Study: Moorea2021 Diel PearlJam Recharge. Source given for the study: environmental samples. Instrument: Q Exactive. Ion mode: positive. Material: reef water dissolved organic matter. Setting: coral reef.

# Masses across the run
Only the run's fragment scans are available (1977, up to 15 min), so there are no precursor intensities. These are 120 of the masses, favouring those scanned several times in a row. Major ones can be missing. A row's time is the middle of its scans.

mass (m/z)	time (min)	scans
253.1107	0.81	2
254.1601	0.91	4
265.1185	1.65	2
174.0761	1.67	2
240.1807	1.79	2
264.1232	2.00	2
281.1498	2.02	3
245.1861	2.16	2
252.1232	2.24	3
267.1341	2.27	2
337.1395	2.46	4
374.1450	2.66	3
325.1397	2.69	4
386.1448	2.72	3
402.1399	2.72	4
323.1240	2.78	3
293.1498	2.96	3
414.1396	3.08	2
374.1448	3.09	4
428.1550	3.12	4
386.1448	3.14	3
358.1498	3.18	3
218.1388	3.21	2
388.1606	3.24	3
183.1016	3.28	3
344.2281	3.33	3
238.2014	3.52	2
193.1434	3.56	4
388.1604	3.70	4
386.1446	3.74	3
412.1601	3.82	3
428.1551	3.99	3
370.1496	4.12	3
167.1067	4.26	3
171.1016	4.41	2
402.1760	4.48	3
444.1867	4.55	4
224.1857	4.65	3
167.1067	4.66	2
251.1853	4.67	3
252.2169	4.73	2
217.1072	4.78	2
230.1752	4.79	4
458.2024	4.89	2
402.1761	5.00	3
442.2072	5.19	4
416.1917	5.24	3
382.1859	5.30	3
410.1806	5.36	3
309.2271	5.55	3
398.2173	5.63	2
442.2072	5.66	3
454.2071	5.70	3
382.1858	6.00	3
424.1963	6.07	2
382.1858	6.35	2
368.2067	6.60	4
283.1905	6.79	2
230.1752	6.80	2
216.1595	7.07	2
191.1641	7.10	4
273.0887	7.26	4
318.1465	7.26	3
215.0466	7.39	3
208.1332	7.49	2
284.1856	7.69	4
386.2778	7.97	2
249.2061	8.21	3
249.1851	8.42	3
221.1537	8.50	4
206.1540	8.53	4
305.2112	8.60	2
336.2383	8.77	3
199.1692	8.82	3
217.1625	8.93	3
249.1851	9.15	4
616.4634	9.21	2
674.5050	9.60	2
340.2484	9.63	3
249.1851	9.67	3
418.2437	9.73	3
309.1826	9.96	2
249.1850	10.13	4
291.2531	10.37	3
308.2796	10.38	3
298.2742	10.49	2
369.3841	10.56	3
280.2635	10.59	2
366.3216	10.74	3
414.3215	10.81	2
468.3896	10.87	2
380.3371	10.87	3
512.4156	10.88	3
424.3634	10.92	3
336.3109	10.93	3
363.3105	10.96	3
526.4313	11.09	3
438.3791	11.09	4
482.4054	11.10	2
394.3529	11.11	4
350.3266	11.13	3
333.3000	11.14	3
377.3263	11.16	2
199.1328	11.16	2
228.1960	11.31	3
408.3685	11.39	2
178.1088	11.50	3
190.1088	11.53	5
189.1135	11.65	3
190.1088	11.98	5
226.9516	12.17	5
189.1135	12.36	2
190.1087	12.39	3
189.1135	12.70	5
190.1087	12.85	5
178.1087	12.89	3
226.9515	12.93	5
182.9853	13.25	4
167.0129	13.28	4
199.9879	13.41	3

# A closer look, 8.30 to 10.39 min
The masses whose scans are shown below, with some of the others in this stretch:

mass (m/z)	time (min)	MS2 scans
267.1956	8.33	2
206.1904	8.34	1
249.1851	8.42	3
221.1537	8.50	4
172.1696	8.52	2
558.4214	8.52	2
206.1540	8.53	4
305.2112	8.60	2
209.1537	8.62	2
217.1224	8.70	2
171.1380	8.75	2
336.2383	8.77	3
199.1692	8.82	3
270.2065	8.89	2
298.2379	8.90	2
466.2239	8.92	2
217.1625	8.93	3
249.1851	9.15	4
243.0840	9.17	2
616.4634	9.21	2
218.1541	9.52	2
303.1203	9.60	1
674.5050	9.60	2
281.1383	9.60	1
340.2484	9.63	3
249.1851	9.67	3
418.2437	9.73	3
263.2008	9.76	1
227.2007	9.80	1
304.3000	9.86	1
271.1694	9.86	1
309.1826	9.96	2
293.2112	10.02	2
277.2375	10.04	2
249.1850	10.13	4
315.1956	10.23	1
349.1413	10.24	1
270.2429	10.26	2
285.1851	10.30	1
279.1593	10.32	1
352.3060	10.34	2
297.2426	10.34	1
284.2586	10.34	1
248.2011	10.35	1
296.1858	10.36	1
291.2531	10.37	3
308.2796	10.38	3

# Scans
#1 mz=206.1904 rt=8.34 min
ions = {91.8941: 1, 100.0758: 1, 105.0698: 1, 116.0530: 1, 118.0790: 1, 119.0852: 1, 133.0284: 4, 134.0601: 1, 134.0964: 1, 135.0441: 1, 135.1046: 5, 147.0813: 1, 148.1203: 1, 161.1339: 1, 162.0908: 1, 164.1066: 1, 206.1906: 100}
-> Best ion formula, uncertain: C14H24N+.

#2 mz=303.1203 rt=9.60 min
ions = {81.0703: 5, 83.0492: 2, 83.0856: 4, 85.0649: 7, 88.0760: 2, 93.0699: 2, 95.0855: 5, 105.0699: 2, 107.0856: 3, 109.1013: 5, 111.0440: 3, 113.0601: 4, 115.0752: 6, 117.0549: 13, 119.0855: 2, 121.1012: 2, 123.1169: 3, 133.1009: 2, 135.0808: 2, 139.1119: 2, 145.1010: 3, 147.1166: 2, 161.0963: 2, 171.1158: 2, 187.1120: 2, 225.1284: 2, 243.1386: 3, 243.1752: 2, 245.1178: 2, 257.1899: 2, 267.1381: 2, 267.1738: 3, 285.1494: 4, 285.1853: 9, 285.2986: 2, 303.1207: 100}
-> Likely formula C15H20O5 ([M+Na]+, ion C15H20NaO5+). Confidence 0.93.
Peak assignments:
- 303.1207: C15H20NaO5+ precursor
- 245.1178: C15H17O3+
- 187.1120: C13H15O+
- 161.0963: C11H13O+
- 147.1166: C11H15+
- 145.1010: C11H13+
- 139.1119: C9H15O+
- 135.0808: C9H11O+
- 133.1009: C10H13+
- 123.1169: C9H15+
- 121.1012: C9H13+
- 119.0855: C9H11+
- 117.0549: C5H9O3+
- 115.0752: C6H11O2+
- 113.0601: C6H9O2+
- 111.0440: C6H7O2+
- 109.1013: C8H13+
- 107.0856: C8H11+
- 105.0699: C8H9+
- 95.0855: C7H11+
- 93.0699: C7H9+
- 85.0649: C5H9O+
- 83.0856: C6H11+
- 83.0492: C5H7O+
- 81.0703: C6H9+

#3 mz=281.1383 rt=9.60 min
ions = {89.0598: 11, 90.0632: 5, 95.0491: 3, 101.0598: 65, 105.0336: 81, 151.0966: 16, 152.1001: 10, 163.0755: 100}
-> Comes out with scan 2, and the two masses fit one molecule, C15H20O5, as [M+Na]+ there and [M+H]+ here. So this ion is probably C15H21O5+.
Peak assignments:
- 163.0755: C10H11O2+
- 151.0966: C6H15O4+
- 105.0336: C7H5O+
- 101.0598: C5H9O2+
- 89.0598: C4H9O2+

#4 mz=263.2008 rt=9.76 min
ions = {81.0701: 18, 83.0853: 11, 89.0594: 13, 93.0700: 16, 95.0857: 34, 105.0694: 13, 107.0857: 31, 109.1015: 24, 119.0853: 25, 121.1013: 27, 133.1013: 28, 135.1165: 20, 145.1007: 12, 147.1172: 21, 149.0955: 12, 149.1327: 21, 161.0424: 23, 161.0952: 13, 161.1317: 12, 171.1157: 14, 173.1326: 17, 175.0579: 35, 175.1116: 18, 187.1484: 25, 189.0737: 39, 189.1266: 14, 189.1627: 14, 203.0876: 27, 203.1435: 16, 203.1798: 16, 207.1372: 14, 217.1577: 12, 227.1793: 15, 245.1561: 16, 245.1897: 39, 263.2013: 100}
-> Composition C17H27O2+; not identified further. Confidence 1.00.
Peak assignments:
- 263.2013: C17H27O2+ precursor
- 245.1897: C17H25O+ (loss of H2O)
- 227.1793: C17H23+ (loss of 2 H2O)
- 207.1372: C13H19O2+ (loss of C4H8)
- 203.1798: C15H23+ (loss of C2H4O2)
- 203.1435: C14H19O+ (loss of C3H8O)
- 189.1266: C13H17O+ (loss of C4H10O)
- 187.1484: C14H19+ (loss of C3H8O2)
- 175.1116: C12H15O+ (loss of C5H12O)
- 173.1326: C13H17+ (loss of C4H10O2)
- 161.1317: C12H17+
- 149.1327: C11H17+
- 149.0955: C10H13O+
- 147.1172: C11H15+
- 145.1007: C11H13+
- 135.1165: C10H15+
- 133.1013: C10H13+
- 121.1013: C9H13+
- 119.0853: C9H11+
- 109.1015: C8H13+
- 107.0857: C8H11+
- 105.0694: C8H9+
- 95.0857: C7H11+
- 93.0700: C7H9+
- 83.0853: C6H11+
- 81.0701: C6H9+

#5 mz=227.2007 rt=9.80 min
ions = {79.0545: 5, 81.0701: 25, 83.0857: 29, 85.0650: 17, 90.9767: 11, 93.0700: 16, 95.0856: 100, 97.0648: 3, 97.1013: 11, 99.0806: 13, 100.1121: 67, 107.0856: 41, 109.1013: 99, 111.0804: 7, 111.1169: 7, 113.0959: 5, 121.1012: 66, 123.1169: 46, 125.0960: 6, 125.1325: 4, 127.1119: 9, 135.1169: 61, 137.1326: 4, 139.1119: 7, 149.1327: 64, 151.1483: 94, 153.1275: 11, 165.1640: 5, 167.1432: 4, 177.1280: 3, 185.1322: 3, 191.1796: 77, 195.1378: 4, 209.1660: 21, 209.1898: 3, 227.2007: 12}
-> Likely formula C14H26O2 ([M+H]+, ion C14H27O2+). Confidence 0.93.
Peak assignments:
- 227.2007: C14H27O2+ precursor
- 191.1796: C14H23+ (loss of 2 H2O)
- 167.1432: C11H19O+ (loss of C3H8O)
- 165.1640: C12H21+ (loss of C2H6O2)
- 153.1275: C10H17O+ (loss of C4H10O)
- 151.1483: C11H19+ (loss of C3H8O2)
- 149.1327: C11H17+
- 139.1119: C9H15O+ (loss of C5H12O)
- 137.1326: C10H17+ (loss of C4H10O2)
- 127.1119: C8H15O+
- 125.0960: C8H13O+
- 123.1169: C9H15+
- 121.1012: C9H13+
- 113.0959: C7H13O+
- 111.1169: C8H15+
- 111.0804: C7H11O+
- 109.1013: C8H13+
- 107.0856: C8H11+
- 99.0806: C6H11O+
- 97.1013: C7H13+
- 95.0856: C7H11+
- 93.0700: C7H9+
- 85.0650: C5H9O+
- 83.0857: C6H11+
- 81.0701: C6H9+
- 79.0545: C6H7+

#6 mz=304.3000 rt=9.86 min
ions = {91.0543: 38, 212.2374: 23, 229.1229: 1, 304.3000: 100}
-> Composition C21H38N+; not identified further. Confidence 1.00.
Peak assignments:
- 304.3000: C21H38N+ precursor
- 212.2374: C14H30N+ (loss of C7H8)
- 91.0543: C7H7+

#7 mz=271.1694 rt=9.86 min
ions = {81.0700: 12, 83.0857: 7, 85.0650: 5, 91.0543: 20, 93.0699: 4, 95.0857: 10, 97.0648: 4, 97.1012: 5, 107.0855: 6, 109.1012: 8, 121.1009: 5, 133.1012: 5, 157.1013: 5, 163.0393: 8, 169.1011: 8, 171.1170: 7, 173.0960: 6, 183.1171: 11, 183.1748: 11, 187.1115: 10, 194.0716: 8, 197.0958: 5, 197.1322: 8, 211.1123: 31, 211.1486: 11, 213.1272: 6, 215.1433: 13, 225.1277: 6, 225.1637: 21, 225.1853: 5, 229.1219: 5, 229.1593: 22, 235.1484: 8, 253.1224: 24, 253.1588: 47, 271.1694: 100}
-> Composition C18H23O2+; not identified further. Confidence 1.00.
Peak assignments:
- 271.1694: C18H23O2+ precursor
- 253.1588: C18H21O+ (loss of H2O)
- 235.1484: C18H19+ (loss of 2 H2O)
- 229.1593: C16H21O+ (loss of C2H2O)
- 229.1219: C15H17O2+ (loss of C3H6)
- 225.1637: C17H21+ (loss of CH2O2)
- 225.1277: C16H17O+ (loss of C2H6O)
- 215.1433: C15H19O+ (loss of C3H4O)
- 213.1272: C15H17O+ (loss of C3H6O)
- 211.1486: C16H19+ (loss of C2H4O2)
- 211.1123: C15H15O+ (loss of C3H8O)
- 197.1322: C15H17+ (loss of C3H6O2)
- 197.0958: C14H13O+ (loss of C4H10O)
- 187.1115: C13H15O+ (loss of C5H8O)
- 183.1171: C14H15+ (loss of C4H8O2)
- 173.0960: C12H13O+ (loss of C6H10O)
- 171.1170: C13H15+
- 169.1011: C13H13+
- 157.1013: C12H13+
- 133.1012: C10H13+
- 121.1009: C9H13+
- 109.1012: C8H13+
- 107.0855: C8H11+
- 97.1012: C7H13+
- 97.0648: C6H9O+
- 95.0857: C7H11+
- 93.0699: C7H9+
- 91.0543: C7H7+
- 85.0650: C5H9O+
- 83.0857: C6H11+
- 81.0700: C6H9+

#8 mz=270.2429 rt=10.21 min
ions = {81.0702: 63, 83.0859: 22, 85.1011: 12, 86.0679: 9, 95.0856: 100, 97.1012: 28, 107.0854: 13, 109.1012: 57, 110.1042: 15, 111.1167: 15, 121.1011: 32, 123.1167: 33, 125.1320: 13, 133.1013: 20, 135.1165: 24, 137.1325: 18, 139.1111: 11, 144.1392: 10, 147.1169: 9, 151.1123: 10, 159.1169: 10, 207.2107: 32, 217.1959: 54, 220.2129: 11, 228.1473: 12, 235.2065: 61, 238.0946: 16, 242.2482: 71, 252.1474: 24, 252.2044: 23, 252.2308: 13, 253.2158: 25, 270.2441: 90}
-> Composition C16H32NO2+; not identified further. Confidence 1.00.
Peak assignments:
- 270.2441: C16H32NO2+ precursor
- 253.2158: C16H29O2+ (loss of NH3)
- 242.2482: C15H32NO+ (loss of CO)
- 235.2065: C16H27O+ (loss of H2O + NH3)
- 217.1959: C16H25+ (loss of 2 H2O + NH3)
- 207.2107: C15H27+ (loss of CH5NO2)
- 147.1169: C11H15+
- 144.1392: C8H18NO+
- 139.1111: C9H15O+
- 137.1325: C10H17+
- 135.1165: C10H15+
- 133.1013: C10H13+
- 125.1320: C9H17+
- 123.1167: C9H15+
- 121.1011: C9H13+
- 111.1167: C8H15+
- 109.1012: C8H13+
- 107.0854: C8H11+
- 97.1012: C7H13+
- 95.0856: C7H11+
- 85.1011: C6H13+
- 83.0859: C6H11+
- 81.0702: C6H9+

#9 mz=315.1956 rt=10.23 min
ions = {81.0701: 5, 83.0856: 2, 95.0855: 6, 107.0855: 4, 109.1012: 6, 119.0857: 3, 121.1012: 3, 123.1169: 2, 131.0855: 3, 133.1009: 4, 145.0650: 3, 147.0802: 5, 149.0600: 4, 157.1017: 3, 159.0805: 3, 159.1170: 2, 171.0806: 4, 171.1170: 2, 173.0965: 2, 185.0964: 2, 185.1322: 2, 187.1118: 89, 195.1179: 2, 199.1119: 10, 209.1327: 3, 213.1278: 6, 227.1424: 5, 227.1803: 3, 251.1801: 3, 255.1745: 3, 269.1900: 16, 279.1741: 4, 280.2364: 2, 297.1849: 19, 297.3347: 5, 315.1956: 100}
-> Tentative: 1,4a-dimethyl-9-oxo-7-propan-2-yl-3,4,10,10a-tetrahydro-2H-phenanthrene-1-carboxylic acid (C20H26O3, [M+H]+), CC(C)c1ccc2c(c1)C(=O)CC1C(C)(C(=O)O)CCCC21C, or a close isomer. Belongs to Lipids and lipid-like molecules / Prenol lipids.
Peak assignments:
- 315.1956: C20H27O3+ precursor
- 269.1900: C19H25O+ (loss of CH2O2)
- 251.1801: C19H23+ (loss of CH2O2 + H2O)
- 227.1803: C17H23+ (loss of C3H4O3)
- 227.1424: C16H19O+ (loss of C4H8O2)
- 213.1278: C15H17O+
- 209.1327: C16H17+
- 199.1119: C14H15O+
- 187.1118: C13H15O+
- 173.0965: C12H13O+
- 171.0806: C12H11O+
- 147.0802: C10H11O+
- 145.0650: C10H9O+
- 131.0855: C10H11+

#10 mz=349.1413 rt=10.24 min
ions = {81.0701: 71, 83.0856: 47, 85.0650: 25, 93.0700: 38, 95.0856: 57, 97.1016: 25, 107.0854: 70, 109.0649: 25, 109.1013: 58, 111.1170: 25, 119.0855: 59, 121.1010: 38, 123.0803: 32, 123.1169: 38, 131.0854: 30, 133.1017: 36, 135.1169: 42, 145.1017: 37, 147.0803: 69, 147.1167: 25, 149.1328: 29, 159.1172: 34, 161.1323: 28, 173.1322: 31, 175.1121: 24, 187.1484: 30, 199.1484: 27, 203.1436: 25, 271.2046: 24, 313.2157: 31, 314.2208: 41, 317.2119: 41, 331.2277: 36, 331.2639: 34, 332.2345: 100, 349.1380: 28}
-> Best ion formula, uncertain: C20H22NaO4+. Another ion of the same compound would help confirm this. Confidence 0.75.
Peak assignments:
- 349.1380: C20H22NaO4+ precursor
- 203.1436: C14H19O+
- 199.1484: C15H19+
- 187.1484: C14H19+
- 175.1121: C12H15O+
- 173.1322: C13H17+
- 161.1323: C12H17+
- 159.1172: C12H15+
- 149.1328: C11H17+
- 147.1167: C11H15+
- 147.0803: C10H11O+
- 145.1017: C11H13+
- 135.1169: C10H15+
- 133.1017: C10H13+
- 131.0854: C10H11+
- 123.1169: C9H15+
- 123.0803: C8H11O+
- 121.1010: C9H13+
- 119.0855: C9H11+
- 111.1170: C8H15+
- 109.1013: C8H13+
- 109.0649: C7H9O+
- 107.0854: C8H11+
- 97.1016: C7H13+
- 95.0856: C7H11+
- 93.0700: C7H9+
- 85.0650: C5H9O+
- 83.0856: C6H11+
- 81.0701: C6H9+

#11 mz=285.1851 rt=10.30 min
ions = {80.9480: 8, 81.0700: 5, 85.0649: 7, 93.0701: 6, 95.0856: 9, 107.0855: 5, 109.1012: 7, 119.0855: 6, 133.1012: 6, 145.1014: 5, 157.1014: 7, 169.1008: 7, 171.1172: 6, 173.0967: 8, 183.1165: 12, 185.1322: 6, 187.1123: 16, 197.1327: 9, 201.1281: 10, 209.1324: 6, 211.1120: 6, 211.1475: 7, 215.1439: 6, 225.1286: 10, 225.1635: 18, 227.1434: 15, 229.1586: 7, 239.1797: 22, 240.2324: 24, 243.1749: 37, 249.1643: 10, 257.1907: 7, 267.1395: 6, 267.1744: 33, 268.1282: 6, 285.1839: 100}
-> Composition C19H25O2+; not identified further. Confidence 1.00.
Peak assignments:
- 285.1839: C19H25O2+ precursor
- 267.1744: C19H23O+ (loss of H2O)
- 257.1907: C18H25O+ (loss of CO)
- 249.1643: C19H21+ (loss of 2 H2O)
- 243.1749: C17H23O+ (loss of C2H2O)
- 239.1797: C18H23+ (loss of CH2O2)
- 229.1586: C16H21O+ (loss of C3H4O)
- 227.1434: C16H19O+ (loss of C3H6O)
- 225.1635: C17H21+ (loss of C2H4O2)
- 225.1286: C16H17O+ (loss of C3H8O)
- 215.1439: C15H19O+ (loss of C4H6O)
- 211.1475: C16H19+ (loss of C3H6O2)
- 211.1120: C15H15O+ (loss of C4H10O)
- 209.1324: C16H17+ (loss of C3H8O2)
- 201.1281: C14H17O+ (loss of C5H8O)
- 197.1327: C15H17+ (loss of C4H8O2)
- 187.1123: C13H15O+ (loss of C6H10O)
- 185.1322: C14H17+
- 183.1165: C14H15+
- 173.0967: C12H13O+
- 171.1172: C13H15+
- 169.1008: C13H13+
- 157.1014: C12H13+
- 145.1014: C11H13+
- 133.1012: C10H13+
- 119.0855: C9H11+
- 109.1012: C8H13+
- 107.0855: C8H11+
- 95.0856: C7H11+
- 93.0701: C7H9+
- 85.0649: C5H9O+
- 81.0700: C6H9+

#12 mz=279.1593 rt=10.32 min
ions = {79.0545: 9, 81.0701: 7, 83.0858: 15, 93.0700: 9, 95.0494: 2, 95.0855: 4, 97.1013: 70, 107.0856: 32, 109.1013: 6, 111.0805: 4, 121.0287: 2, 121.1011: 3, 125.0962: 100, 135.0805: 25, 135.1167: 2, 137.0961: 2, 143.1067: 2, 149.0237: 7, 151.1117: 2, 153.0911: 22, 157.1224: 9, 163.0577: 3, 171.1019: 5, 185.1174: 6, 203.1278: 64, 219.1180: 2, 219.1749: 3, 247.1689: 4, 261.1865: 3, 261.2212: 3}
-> Tentatively 1-O-methyl 9-O-phenyl nonanedioate, COC(=O)CCCCCCCC(=O)Oc1ccccc1 or a related isomer (C16H22O4, [M+H]+). Confidence 0.51.
Peak assignments:
- 203.1278: C10H19O4+ (loss of C6H4)
- 185.1174: C10H17O3+ (loss of C6H6O)
- 171.1019: C9H15O3+
- 157.1224: C9H17O2+
- 153.0911: C9H13O2+
- 149.0237: C8H5O3+
- 135.0805: C9H11O+
- 125.0962: C8H13O+
- 109.1013: C8H13+
- 107.0856: C8H11+
- 97.1013: C7H13+
- 93.0700: C7H9+
- 83.0858: C6H11+
- 81.0701: C6H9+
- 79.0545: C6H7+
Chance of each structure for C16H22O4 [M+H]+:
- 1-O-methyl 9-O-phenyl nonanedioate, COC(=O)CCCCCCCC(=O)Oc1ccccc1 30%
- not listed 70%

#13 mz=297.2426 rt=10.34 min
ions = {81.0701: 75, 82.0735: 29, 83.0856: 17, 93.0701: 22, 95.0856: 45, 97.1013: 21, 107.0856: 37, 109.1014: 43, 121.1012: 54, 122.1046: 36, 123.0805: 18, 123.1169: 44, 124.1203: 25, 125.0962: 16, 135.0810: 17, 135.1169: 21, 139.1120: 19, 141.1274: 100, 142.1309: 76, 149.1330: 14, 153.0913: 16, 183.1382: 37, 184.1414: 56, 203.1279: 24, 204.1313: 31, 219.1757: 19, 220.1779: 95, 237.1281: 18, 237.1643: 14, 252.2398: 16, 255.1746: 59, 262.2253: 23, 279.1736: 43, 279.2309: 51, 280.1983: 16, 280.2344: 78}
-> Likely formula C18H32O3 ([M+H]+, ion C18H33O3+).

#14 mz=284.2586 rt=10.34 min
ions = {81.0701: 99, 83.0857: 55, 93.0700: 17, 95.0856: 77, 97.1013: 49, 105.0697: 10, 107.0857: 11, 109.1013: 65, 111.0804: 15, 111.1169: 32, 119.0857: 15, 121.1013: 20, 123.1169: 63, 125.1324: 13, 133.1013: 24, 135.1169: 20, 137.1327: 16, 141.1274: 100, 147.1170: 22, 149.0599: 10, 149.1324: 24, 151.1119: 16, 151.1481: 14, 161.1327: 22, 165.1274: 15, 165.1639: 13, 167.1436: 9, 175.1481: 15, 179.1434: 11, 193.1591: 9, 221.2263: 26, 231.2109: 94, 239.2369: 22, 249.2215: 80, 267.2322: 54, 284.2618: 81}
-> Composition C17H34NO2+; not identified further. Confidence 1.00.
Peak assignments:
- 284.2618: C17H34NO2+ precursor
- 267.2322: C17H31O2+ (loss of NH3)
- 249.2215: C17H29O+ (loss of H2O + NH3)
- 239.2369: C16H31O+ (loss of CH3NO)
- 231.2109: C17H27+ (loss of 2 H2O + NH3)
- 221.2263: C16H29+ (loss of CH5NO2)
- 167.1436: C11H19O+
- 165.1639: C12H21+
- 151.1481: C11H19+
- 151.1119: C10H15O+
- 149.1324: C11H17+
- 147.1170: C11H15+
- 141.1274: C9H17O+
- 137.1327: C10H17+
- 135.1169: C10H15+
- 133.1013: C10H13+
- 125.1324: C9H17+
- 123.1169: C9H15+
- 121.1013: C9H13+
- 119.0857: C9H11+
- 111.1169: C8H15+
- 111.0804: C7H11O+
- 109.1013: C8H13+
- 107.0857: C8H11+
- 105.0697: C8H9+
- 97.1013: C7H13+
- 95.0856: C7H11+
- 93.0700: C7H9+
- 83.0857: C6H11+
- 81.0701: C6H9+

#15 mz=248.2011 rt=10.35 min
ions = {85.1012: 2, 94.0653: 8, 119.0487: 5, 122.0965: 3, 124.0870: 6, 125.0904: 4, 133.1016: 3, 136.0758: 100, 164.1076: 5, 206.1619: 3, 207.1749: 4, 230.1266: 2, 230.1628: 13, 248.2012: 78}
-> Composition C16H26NO+; not identified further. Confidence 0.98.
Peak assignments:
- 248.2012: C16H26NO+ precursor
- 164.1076: C10H14NO+ (loss of C6H12)
- 136.0758: C8H10NO+
- 119.0487: C8H7O+
- 94.0653: C6H8N+

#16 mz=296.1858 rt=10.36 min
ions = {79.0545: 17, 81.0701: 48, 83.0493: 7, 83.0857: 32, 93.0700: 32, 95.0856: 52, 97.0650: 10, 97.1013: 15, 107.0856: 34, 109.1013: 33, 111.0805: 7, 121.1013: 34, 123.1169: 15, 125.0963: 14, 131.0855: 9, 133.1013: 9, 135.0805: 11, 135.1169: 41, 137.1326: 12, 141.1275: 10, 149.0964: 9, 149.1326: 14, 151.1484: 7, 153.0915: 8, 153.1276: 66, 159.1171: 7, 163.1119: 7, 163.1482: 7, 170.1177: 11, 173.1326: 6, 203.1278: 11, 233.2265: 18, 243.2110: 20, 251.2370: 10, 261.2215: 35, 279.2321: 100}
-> Appears at about the same time as scan 12, and the two masses fit one molecule, C16H22O4, as [M+H]+ there and [M+NH4]+ here. That would make the ion C16H26NO4+.
Peak assignments:
- 203.1278: C10H19O4+ (loss of C6H7N)
- 173.1326: C13H17+
- 170.1177: C9H16NO2+
- 163.1482: C12H19+
- 163.1119: C11H15O+
- 159.1171: C12H15+
- 153.1276: C10H17O+
- 153.0915: C9H13O2+
- 151.1484: C11H19+
- 149.1326: C11H17+
- 149.0964: C10H13O+
- 141.1275: C9H17O+
- 137.1326: C10H17+
- 135.1169: C10H15+
- 135.0805: C9H11O+
- 133.1013: C10H13+
- 131.0855: C10H11+
- 125.0963: C8H13O+
- 123.1169: C9H15+
- 121.1013: C9H13+
- 111.0805: C7H11O+
- 109.1013: C8H13+
- 107.0856: C8H11+
- 97.1013: C7H13+
- 97.0650: C6H9O+
- 95.0856: C7H11+
- 93.0700: C7H9+
- 83.0857: C6H11+
- 83.0493: C5H7O+
- 81.0701: C6H9+
- 79.0545: C6H7+
Chance of each structure for C16H22O4 [M+NH4]+:
- 10-oxo-10-phenoxydecanoic acid, O=C(O)CCCCCCCCC(=O)Oc1ccccc1 27%
- bis(prop-1-ynyl) decanedioate, CC#COC(=O)CCCCCCCCC(=O)OC#CC 6%
- not listed 67%

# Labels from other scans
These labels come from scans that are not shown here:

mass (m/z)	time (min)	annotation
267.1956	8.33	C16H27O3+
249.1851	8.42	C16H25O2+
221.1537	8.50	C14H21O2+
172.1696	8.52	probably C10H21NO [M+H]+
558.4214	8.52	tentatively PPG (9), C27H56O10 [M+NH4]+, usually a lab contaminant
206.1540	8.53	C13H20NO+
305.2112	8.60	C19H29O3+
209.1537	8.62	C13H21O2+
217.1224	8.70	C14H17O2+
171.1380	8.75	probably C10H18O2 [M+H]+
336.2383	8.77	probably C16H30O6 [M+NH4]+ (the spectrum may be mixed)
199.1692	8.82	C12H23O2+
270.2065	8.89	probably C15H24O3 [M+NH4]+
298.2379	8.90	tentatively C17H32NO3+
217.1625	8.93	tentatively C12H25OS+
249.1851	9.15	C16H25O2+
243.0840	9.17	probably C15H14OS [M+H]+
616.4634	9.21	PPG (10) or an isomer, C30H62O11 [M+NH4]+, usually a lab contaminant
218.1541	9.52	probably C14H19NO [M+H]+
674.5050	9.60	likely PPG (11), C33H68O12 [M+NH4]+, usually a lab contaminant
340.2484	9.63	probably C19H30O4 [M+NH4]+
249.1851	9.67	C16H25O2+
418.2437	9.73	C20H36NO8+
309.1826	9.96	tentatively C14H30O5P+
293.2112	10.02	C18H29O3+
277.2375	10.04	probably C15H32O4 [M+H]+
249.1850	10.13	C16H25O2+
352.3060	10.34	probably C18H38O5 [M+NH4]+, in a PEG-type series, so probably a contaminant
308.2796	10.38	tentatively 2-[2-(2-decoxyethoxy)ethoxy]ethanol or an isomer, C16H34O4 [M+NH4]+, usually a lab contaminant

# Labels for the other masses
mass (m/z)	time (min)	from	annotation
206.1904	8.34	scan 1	tentatively C14H24N+
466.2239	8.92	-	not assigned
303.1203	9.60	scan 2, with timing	probably [M+Na]+ of the molecule that gives 281.1383 (C15H20O5)
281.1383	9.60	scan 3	probably C15H20O5 [M+H]+
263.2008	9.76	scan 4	C17H27O2+
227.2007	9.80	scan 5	probably C14H26O2 [M+H]+
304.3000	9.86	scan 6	C21H38N+
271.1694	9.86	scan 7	C18H23O2+
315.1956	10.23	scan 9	tentatively 1,4a-dimethyl-9-oxo-7-propan-2-yl-3,4,10,10a-tetrahydro-2H-phenanthrene-1-carboxylic acid or an isomer, C20H26O3 [M+H]+
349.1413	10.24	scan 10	tentatively C20H22NaO4+
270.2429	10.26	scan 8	C16H32NO2+
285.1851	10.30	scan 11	C19H25O2+
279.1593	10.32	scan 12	tentatively 1-O-methyl 9-O-phenyl nonanedioate or an isomer, C16H22O4 [M+H]+
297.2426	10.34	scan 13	probably C18H32O3 [M+H]+
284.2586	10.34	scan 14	C17H34NO2+
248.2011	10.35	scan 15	C16H26NO+
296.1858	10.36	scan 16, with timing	probably [M+NH4]+ of the molecule that gives 279.1593 (tentatively 1-O-methyl 9-O-phenyl nonanedioate or an isomer)
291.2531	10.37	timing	probably [M+H]+ of the molecule that gives 308.2796 (tentatively 2-[2-(2-decoxyethoxy)ethoxy]ethanol or an isomer), usually a lab contaminant

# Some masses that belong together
- At 9.60 min, 2 masses probably come from one molecule, C15H20O5: 281.1383 [M+H]+ and 303.1203 [M+Na]+.
- At 10.32 min, 2 masses probably come from one molecule, tentatively 1-O-methyl 9-O-phenyl nonanedioate or an isomer (C16H22O4): 279.1593 [M+H]+ and 296.1858 [M+NH4]+.
- At 10.38 min, 2 masses probably come from one molecule, tentatively 2-[2-(2-decoxyethoxy)ethoxy]ethanol or an isomer (C16H34O4), usually a lab contaminant: 308.2796 [M+NH4]+ and 291.2531 [M+H]+.